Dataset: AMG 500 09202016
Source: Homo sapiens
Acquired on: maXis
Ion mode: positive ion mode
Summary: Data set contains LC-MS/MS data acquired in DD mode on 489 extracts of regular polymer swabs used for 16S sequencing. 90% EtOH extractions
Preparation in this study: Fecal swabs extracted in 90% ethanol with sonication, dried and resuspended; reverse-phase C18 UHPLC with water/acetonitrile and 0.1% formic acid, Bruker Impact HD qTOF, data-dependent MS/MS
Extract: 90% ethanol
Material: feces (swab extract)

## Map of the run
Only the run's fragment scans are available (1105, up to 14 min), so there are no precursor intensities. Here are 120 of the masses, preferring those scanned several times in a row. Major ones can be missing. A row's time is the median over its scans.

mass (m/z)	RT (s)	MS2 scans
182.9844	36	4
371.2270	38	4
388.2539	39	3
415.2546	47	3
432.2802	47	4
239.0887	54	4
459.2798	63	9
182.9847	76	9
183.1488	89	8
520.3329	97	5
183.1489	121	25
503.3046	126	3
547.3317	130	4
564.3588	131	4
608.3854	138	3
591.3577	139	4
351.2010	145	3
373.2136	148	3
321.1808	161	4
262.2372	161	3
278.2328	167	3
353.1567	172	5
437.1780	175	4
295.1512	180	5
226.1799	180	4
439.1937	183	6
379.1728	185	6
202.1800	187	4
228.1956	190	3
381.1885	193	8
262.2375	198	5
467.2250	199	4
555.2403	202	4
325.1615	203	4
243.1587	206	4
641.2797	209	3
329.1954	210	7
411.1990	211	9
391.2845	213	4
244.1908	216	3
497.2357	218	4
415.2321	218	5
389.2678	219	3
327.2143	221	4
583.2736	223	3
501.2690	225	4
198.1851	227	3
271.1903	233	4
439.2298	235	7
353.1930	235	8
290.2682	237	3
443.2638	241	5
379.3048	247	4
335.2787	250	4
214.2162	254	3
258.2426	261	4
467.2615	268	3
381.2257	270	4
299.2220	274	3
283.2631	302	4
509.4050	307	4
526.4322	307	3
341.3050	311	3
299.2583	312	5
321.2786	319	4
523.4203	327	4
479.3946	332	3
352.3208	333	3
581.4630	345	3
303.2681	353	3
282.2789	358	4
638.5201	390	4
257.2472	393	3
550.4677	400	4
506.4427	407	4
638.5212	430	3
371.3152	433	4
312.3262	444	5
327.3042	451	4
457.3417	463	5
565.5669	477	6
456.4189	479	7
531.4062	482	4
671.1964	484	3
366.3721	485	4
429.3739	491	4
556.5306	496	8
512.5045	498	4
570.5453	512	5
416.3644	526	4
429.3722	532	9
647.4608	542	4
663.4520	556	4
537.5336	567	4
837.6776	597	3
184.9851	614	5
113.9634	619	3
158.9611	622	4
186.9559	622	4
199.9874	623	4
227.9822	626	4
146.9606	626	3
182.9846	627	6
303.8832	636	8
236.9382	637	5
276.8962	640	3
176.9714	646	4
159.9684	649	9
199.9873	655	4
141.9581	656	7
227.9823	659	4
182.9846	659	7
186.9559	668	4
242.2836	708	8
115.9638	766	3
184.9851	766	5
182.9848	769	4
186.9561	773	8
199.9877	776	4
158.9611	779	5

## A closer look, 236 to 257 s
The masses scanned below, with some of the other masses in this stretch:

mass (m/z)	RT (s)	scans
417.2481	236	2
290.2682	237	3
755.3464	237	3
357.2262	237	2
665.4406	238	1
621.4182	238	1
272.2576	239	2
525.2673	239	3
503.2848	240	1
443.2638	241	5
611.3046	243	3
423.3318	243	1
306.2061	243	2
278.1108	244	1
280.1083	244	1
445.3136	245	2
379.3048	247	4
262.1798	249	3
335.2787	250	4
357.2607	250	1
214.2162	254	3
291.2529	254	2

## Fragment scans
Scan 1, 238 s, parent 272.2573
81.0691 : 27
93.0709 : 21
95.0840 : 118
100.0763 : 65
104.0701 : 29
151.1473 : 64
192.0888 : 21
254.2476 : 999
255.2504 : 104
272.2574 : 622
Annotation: Losses from the precursor: H2O to 254.2476. Assigned ions: 254.2476 C16H32NO+, 100.0763 C5H10NO+. C16H34NO2+; most likely C16H33NO2 as [M+H]+. No structure assigned.
Possible structures for C16H33NO2 [M+H]+ (probability):
- 0.11 CCCCCCCCCCCCN1CCOC(O)C1 (in silico)
- 0.89 something else

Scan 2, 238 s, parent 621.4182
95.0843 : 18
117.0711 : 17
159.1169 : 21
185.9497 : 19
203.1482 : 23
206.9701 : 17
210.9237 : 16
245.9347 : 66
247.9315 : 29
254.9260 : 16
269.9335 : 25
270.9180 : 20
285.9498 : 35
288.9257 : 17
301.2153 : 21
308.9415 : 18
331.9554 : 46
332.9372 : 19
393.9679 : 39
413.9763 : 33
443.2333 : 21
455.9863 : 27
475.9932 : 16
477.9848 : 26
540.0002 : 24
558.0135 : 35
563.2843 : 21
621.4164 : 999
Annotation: Best ion formula, uncertain: C30H62NaO11+. This ion alone may not settle the call.

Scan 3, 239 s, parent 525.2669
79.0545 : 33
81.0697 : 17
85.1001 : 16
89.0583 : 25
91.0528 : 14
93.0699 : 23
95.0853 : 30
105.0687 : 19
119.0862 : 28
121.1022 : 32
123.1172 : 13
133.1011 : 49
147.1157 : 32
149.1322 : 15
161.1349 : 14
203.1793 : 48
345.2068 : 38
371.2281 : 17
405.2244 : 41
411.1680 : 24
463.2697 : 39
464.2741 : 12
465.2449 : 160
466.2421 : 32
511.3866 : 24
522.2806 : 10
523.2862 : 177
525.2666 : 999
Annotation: Losses from the precursor: C2H4O2 to 465.2449. Best ion formula, uncertain: C25H42NaO10+. A better scan would help confirm this.

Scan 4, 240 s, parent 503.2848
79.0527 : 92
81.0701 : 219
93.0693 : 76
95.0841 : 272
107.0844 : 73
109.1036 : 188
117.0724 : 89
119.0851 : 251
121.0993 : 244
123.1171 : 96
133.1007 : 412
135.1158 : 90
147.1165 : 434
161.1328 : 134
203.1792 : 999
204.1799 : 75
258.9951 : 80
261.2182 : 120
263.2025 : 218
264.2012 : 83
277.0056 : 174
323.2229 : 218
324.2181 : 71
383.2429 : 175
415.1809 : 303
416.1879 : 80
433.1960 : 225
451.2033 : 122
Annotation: Losses from the precursor: C6H12O6 to 323.2229. Fragments with one fitting formula: 161.1328 C12H17+, 147.1165 C11H15+, 133.1007 C10H13+, 119.0851 C9H11+, 81.0701 C6H9+. No formula scored well. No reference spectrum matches.

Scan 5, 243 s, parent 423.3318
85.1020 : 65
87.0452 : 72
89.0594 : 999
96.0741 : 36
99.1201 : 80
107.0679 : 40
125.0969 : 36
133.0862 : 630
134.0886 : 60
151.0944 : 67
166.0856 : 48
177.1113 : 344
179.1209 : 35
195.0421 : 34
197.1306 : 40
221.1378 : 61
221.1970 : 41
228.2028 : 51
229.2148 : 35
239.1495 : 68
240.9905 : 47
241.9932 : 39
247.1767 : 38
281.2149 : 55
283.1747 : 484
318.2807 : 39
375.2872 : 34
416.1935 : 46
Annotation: Assigned product ions: 133.0862 C6H13O3+, 89.0594 C4H9O2+. Tentatively CCCCCCCCCCOCCOCCOCCOCCOCCOCCO or a related isomer (C22H46O7, [M+H]+). Class: Organooxygen compounds.

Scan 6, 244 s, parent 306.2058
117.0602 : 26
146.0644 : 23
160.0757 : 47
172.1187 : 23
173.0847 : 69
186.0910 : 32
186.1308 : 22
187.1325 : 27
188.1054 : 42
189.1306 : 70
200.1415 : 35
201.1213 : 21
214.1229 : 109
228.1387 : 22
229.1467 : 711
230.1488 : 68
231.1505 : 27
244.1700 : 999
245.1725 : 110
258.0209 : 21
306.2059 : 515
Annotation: Assigned ions: 244.1700 C16H22NO+, 160.0757 C10H10NO+. C18H28NO3+; most likely C18H27NO3 as [M+H]+. No structure assigned.

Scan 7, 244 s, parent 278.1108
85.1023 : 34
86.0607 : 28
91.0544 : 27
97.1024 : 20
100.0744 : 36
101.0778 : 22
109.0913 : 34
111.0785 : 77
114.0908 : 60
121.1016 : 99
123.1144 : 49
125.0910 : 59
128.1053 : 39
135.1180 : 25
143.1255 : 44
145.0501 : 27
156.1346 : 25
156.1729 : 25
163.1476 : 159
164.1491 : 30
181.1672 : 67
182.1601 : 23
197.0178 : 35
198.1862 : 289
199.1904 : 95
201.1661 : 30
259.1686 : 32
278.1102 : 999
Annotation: Best ion formula, uncertain: C12H25BrNO+. A better scan would help confirm this.

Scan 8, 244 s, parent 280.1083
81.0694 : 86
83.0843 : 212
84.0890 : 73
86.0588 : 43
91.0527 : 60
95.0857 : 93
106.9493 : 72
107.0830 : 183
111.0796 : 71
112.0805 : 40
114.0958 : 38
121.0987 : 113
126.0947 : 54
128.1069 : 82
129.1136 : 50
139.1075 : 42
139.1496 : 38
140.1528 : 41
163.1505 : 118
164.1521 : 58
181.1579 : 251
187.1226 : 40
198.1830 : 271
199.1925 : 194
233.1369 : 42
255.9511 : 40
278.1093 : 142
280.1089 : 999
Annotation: Fragments with one fitting formula: 95.0857 C7H11+, 83.0843 C6H11+, 81.0694 C6H9+. No formula scored well. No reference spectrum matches.

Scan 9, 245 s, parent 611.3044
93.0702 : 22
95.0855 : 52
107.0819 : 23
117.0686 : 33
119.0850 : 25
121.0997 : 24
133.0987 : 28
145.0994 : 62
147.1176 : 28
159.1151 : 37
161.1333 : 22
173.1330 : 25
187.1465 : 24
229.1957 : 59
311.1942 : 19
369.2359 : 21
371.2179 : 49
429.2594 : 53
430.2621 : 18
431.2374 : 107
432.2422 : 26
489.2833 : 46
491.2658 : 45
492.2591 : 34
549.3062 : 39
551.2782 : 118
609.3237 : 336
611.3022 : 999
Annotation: Fragments with one fitting formula: 173.1330 C13H17+, 147.1176 C11H15+, 119.0850 C9H11+, 95.0855 C7H11+, 93.0702 C7H9+. No formula scored well. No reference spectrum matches.

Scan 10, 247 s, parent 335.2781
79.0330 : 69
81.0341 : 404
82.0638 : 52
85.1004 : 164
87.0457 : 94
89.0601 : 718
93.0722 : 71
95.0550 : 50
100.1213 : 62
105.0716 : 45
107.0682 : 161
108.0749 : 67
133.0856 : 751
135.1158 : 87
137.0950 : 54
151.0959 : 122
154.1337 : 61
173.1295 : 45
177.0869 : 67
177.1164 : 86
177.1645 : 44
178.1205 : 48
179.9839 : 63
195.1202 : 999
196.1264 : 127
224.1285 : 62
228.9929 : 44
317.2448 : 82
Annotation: Best ion formula, uncertain: C18H39O5+.
Possible structures for C18H38O5 [M+H]+ (probability):
- 0.11 2-[2-[2-(2-decoxyethoxy)ethoxy]ethoxy]ethanol, CCCCCCCCCCOCCOCCOCCOCCO
- 0.06 2-[2-[2-(2-decan-2-yloxyethoxy)ethoxy]ethoxy]ethanol, CCCCCCCCC(C)OCCOCCOCCOCCO
- 0.83 something else

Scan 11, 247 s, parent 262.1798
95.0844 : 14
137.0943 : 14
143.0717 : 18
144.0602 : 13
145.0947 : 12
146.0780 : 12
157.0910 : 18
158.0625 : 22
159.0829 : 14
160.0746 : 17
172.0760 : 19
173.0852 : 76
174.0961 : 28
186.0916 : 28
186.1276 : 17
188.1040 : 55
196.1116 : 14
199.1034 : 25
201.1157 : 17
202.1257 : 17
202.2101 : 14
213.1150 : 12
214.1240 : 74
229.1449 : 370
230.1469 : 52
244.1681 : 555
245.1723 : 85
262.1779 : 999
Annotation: Losses from the precursor: H2O to 244.1681. C16H24NO2+; most likely C16H23NO2 as [M+H]+. No structure assigned. A better scan would help confirm this.

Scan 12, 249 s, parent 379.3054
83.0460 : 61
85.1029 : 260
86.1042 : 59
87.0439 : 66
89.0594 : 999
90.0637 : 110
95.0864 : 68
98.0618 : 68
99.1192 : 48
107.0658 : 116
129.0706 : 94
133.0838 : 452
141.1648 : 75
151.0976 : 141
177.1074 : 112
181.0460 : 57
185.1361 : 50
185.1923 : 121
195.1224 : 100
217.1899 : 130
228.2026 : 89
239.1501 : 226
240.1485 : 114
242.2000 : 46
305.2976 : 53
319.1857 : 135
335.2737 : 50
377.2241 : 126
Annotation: Best ion formula, uncertain: C20H43O6+. A better scan would help confirm this. Some main peaks are unassigned, so the spectrum may be mixed.

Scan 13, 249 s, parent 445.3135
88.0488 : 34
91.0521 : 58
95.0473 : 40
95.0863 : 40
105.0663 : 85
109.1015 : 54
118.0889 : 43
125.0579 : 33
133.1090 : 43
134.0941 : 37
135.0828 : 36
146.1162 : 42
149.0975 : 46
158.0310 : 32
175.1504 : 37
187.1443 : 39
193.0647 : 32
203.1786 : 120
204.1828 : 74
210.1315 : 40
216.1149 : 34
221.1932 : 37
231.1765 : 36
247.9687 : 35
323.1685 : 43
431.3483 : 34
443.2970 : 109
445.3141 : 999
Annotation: Elutes with scan 5, and the two masses fit one molecule, C22H46O7, as [M+H]+ there and [M+Na]+ here. The ion is then C22H46NaO7+.

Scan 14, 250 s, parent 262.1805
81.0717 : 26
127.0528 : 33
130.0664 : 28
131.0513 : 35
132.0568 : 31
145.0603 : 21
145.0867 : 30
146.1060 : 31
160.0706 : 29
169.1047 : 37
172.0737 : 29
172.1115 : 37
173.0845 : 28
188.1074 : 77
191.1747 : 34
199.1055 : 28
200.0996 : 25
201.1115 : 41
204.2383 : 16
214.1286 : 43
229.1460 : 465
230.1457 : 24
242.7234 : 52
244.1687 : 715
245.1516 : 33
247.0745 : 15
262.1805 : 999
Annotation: Losses from the precursor: H2O to 244.1687. Fragment formulas: 244.1687 C16H22NO+, 188.1074 C12H14NO+, 172.1115 C12H14N+. C16H24NO2+; most likely C16H23NO2 as [M+H]+. No structure assigned.

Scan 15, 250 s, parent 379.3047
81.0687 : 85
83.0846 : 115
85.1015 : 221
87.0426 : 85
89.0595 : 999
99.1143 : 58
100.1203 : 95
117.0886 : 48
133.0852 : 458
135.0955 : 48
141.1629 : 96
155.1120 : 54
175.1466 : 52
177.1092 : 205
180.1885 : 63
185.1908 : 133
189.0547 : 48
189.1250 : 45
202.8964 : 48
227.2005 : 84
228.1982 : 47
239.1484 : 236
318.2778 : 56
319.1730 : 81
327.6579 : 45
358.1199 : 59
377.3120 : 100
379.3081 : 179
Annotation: Assigned product ions: 239.1484 C10H23O6+, 185.1908 C12H25O+, 133.0852 C6H13O3+, 89.0595 C4H9O2+, 85.1015 C6H13+, 83.0846 C6H11+. C20H43O6+; most likely C20H42O6 as [M+H]+. No structure assigned. Class: Organooxygen compounds.
Possible structures for C20H42O6 [M+H]+ (probability):
- 0.29 2-[2-[2-[2-(2-decoxyethoxy)ethoxy]ethoxy]ethoxy]ethanol, CCCCCCCCCCOCCOCCOCCOCCOCCO
- 0.08 CC(C)CCCCCCCOCCOCCOCCOCCOCCO
- 0.07 CCCCCCC(C)CCOCCOCCOCCOCCOCCO
- 0.56 something else

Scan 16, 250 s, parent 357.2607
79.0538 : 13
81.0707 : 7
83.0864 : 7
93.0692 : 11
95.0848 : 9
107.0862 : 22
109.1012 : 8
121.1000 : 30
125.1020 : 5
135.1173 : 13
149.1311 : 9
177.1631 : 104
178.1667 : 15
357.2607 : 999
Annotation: Best ion formula, uncertain: C18H38NaO5+. This ion alone may not settle the call.

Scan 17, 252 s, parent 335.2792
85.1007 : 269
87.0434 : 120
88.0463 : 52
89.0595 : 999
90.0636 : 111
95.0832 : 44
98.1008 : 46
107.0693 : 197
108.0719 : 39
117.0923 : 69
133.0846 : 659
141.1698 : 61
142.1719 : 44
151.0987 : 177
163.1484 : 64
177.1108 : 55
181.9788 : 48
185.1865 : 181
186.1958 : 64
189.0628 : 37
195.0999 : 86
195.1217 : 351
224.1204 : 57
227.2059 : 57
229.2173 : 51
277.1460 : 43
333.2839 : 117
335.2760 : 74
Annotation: C18H39O5+; most likely C18H38O5 as [M+H]+. No structure assigned. A better scan would help confirm this.
Possible structures for C18H38O5 [M+H]+ (probability):
- 0.34 2-[2-[2-(2-decoxyethoxy)ethoxy]ethoxy]ethanol, CCCCCCCCCCOCCOCCOCCOCCO
- 0.05 2-[2-[2-[2-(4-methylnonoxy)ethoxy]ethoxy]ethoxy]ethanol, CCCCCC(C)CCCOCCOCCOCCOCCO
- 0.05 2-[2-[2-[2-(3-methylnonoxy)ethoxy]ethoxy]ethoxy]ethanol, CCCCCCC(C)CCOCCOCCOCCOCCO
- 0.04 2-[2-[2-[2-(6-methylnonoxy)ethoxy]ethoxy]ethoxy]ethanol, CCCC(C)CCCCCOCCOCCOCCOCCO
- 0.04 2-[2-[2-[2-(5-methylnonoxy)ethoxy]ethoxy]ethoxy]ethanol, CCCCC(C)CCCCOCCOCCOCCOCCO
- 0.48 something else

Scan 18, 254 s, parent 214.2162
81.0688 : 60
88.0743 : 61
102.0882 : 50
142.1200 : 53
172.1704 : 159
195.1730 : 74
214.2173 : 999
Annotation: Fragments: 172.1704 C10H22NO+, 81.0688 C6H9+. C13H28NO+; most likely C13H27NO as [M+H]+. No structure assigned.

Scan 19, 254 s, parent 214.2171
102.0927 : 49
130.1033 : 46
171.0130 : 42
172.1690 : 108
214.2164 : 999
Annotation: Losses from the precursor: C3H6 to 172.1690. C13H28NO+; most likely C13H27NO as [M+H]+. No structure assigned.

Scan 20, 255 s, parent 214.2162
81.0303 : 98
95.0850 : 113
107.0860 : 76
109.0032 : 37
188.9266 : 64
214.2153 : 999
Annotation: Fragment formulas: 107.0860 C8H11+, 95.0850 C7H11+. Composition C13H28NO+; not identified further.

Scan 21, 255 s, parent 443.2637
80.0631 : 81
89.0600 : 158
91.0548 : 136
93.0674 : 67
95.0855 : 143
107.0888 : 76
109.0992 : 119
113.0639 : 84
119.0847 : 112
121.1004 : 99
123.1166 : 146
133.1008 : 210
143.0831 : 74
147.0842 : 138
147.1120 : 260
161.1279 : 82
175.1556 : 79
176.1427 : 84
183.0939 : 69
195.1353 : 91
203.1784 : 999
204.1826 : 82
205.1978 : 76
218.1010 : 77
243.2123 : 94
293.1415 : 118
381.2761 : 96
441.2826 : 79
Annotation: Fragment formulas: 203.1784 C15H23+, 133.1008 C10H13+, 123.1166 C9H15+, 95.0855 C7H11+, 91.0548 C7H7+, 89.0600 C4H9O2+. Best ion formula, uncertain: C23H39O8+. Class: Prenol lipids.

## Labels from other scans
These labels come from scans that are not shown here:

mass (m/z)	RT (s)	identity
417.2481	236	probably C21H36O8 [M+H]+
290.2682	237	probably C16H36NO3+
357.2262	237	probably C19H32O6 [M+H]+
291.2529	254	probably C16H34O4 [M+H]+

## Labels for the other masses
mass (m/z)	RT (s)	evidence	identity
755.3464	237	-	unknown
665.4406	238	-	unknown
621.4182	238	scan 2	tentatively C30H62NaO11+
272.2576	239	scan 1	probably C16H33NO2 [M+H]+
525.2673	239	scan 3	tentatively C25H42NaO10+
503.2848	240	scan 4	unknown
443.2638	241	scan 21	tentatively C23H39O8+
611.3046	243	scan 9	unknown
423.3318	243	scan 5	tentatively CCCCCCCCCCOCCOCCOCCOCCOCCOCCO or an isomer, C22H46O7 [M+H]+, usually a lab contaminant
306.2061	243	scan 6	probably C18H27NO3 [M+H]+
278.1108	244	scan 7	tentatively C12H25BrNO+
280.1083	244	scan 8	unknown
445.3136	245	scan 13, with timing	probably [M+Na]+ of the molecule that gives 423.3318 (tentatively CCCCCCCCCCOCCOCCOCCOCCOCCOCCO or an isomer), usually a lab contaminant
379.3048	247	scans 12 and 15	probably C20H42O6 [M+H]+
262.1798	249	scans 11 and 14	probably C16H23NO2 [M+H]+
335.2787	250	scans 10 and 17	probably C18H38O5 [M+H]+
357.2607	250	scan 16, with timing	probably [M+Na]+ of the molecule that gives 335.2787 (C18H38O5)
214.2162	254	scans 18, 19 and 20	probably C13H27NO [M+H]+

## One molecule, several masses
- At 243 s, 2 masses probably come from one molecule, tentatively CCCCCCCCCCOCCOCCOCCOCCOCCOCCO or an isomer (C22H46O7), usually a lab contaminant: 423.3318 [M+H]+ and 445.3136 [M+Na]+.
- At 250 s, 2 masses probably come from one molecule, C18H38O5: 335.2787 [M+H]+ and 357.2607 [M+Na]+.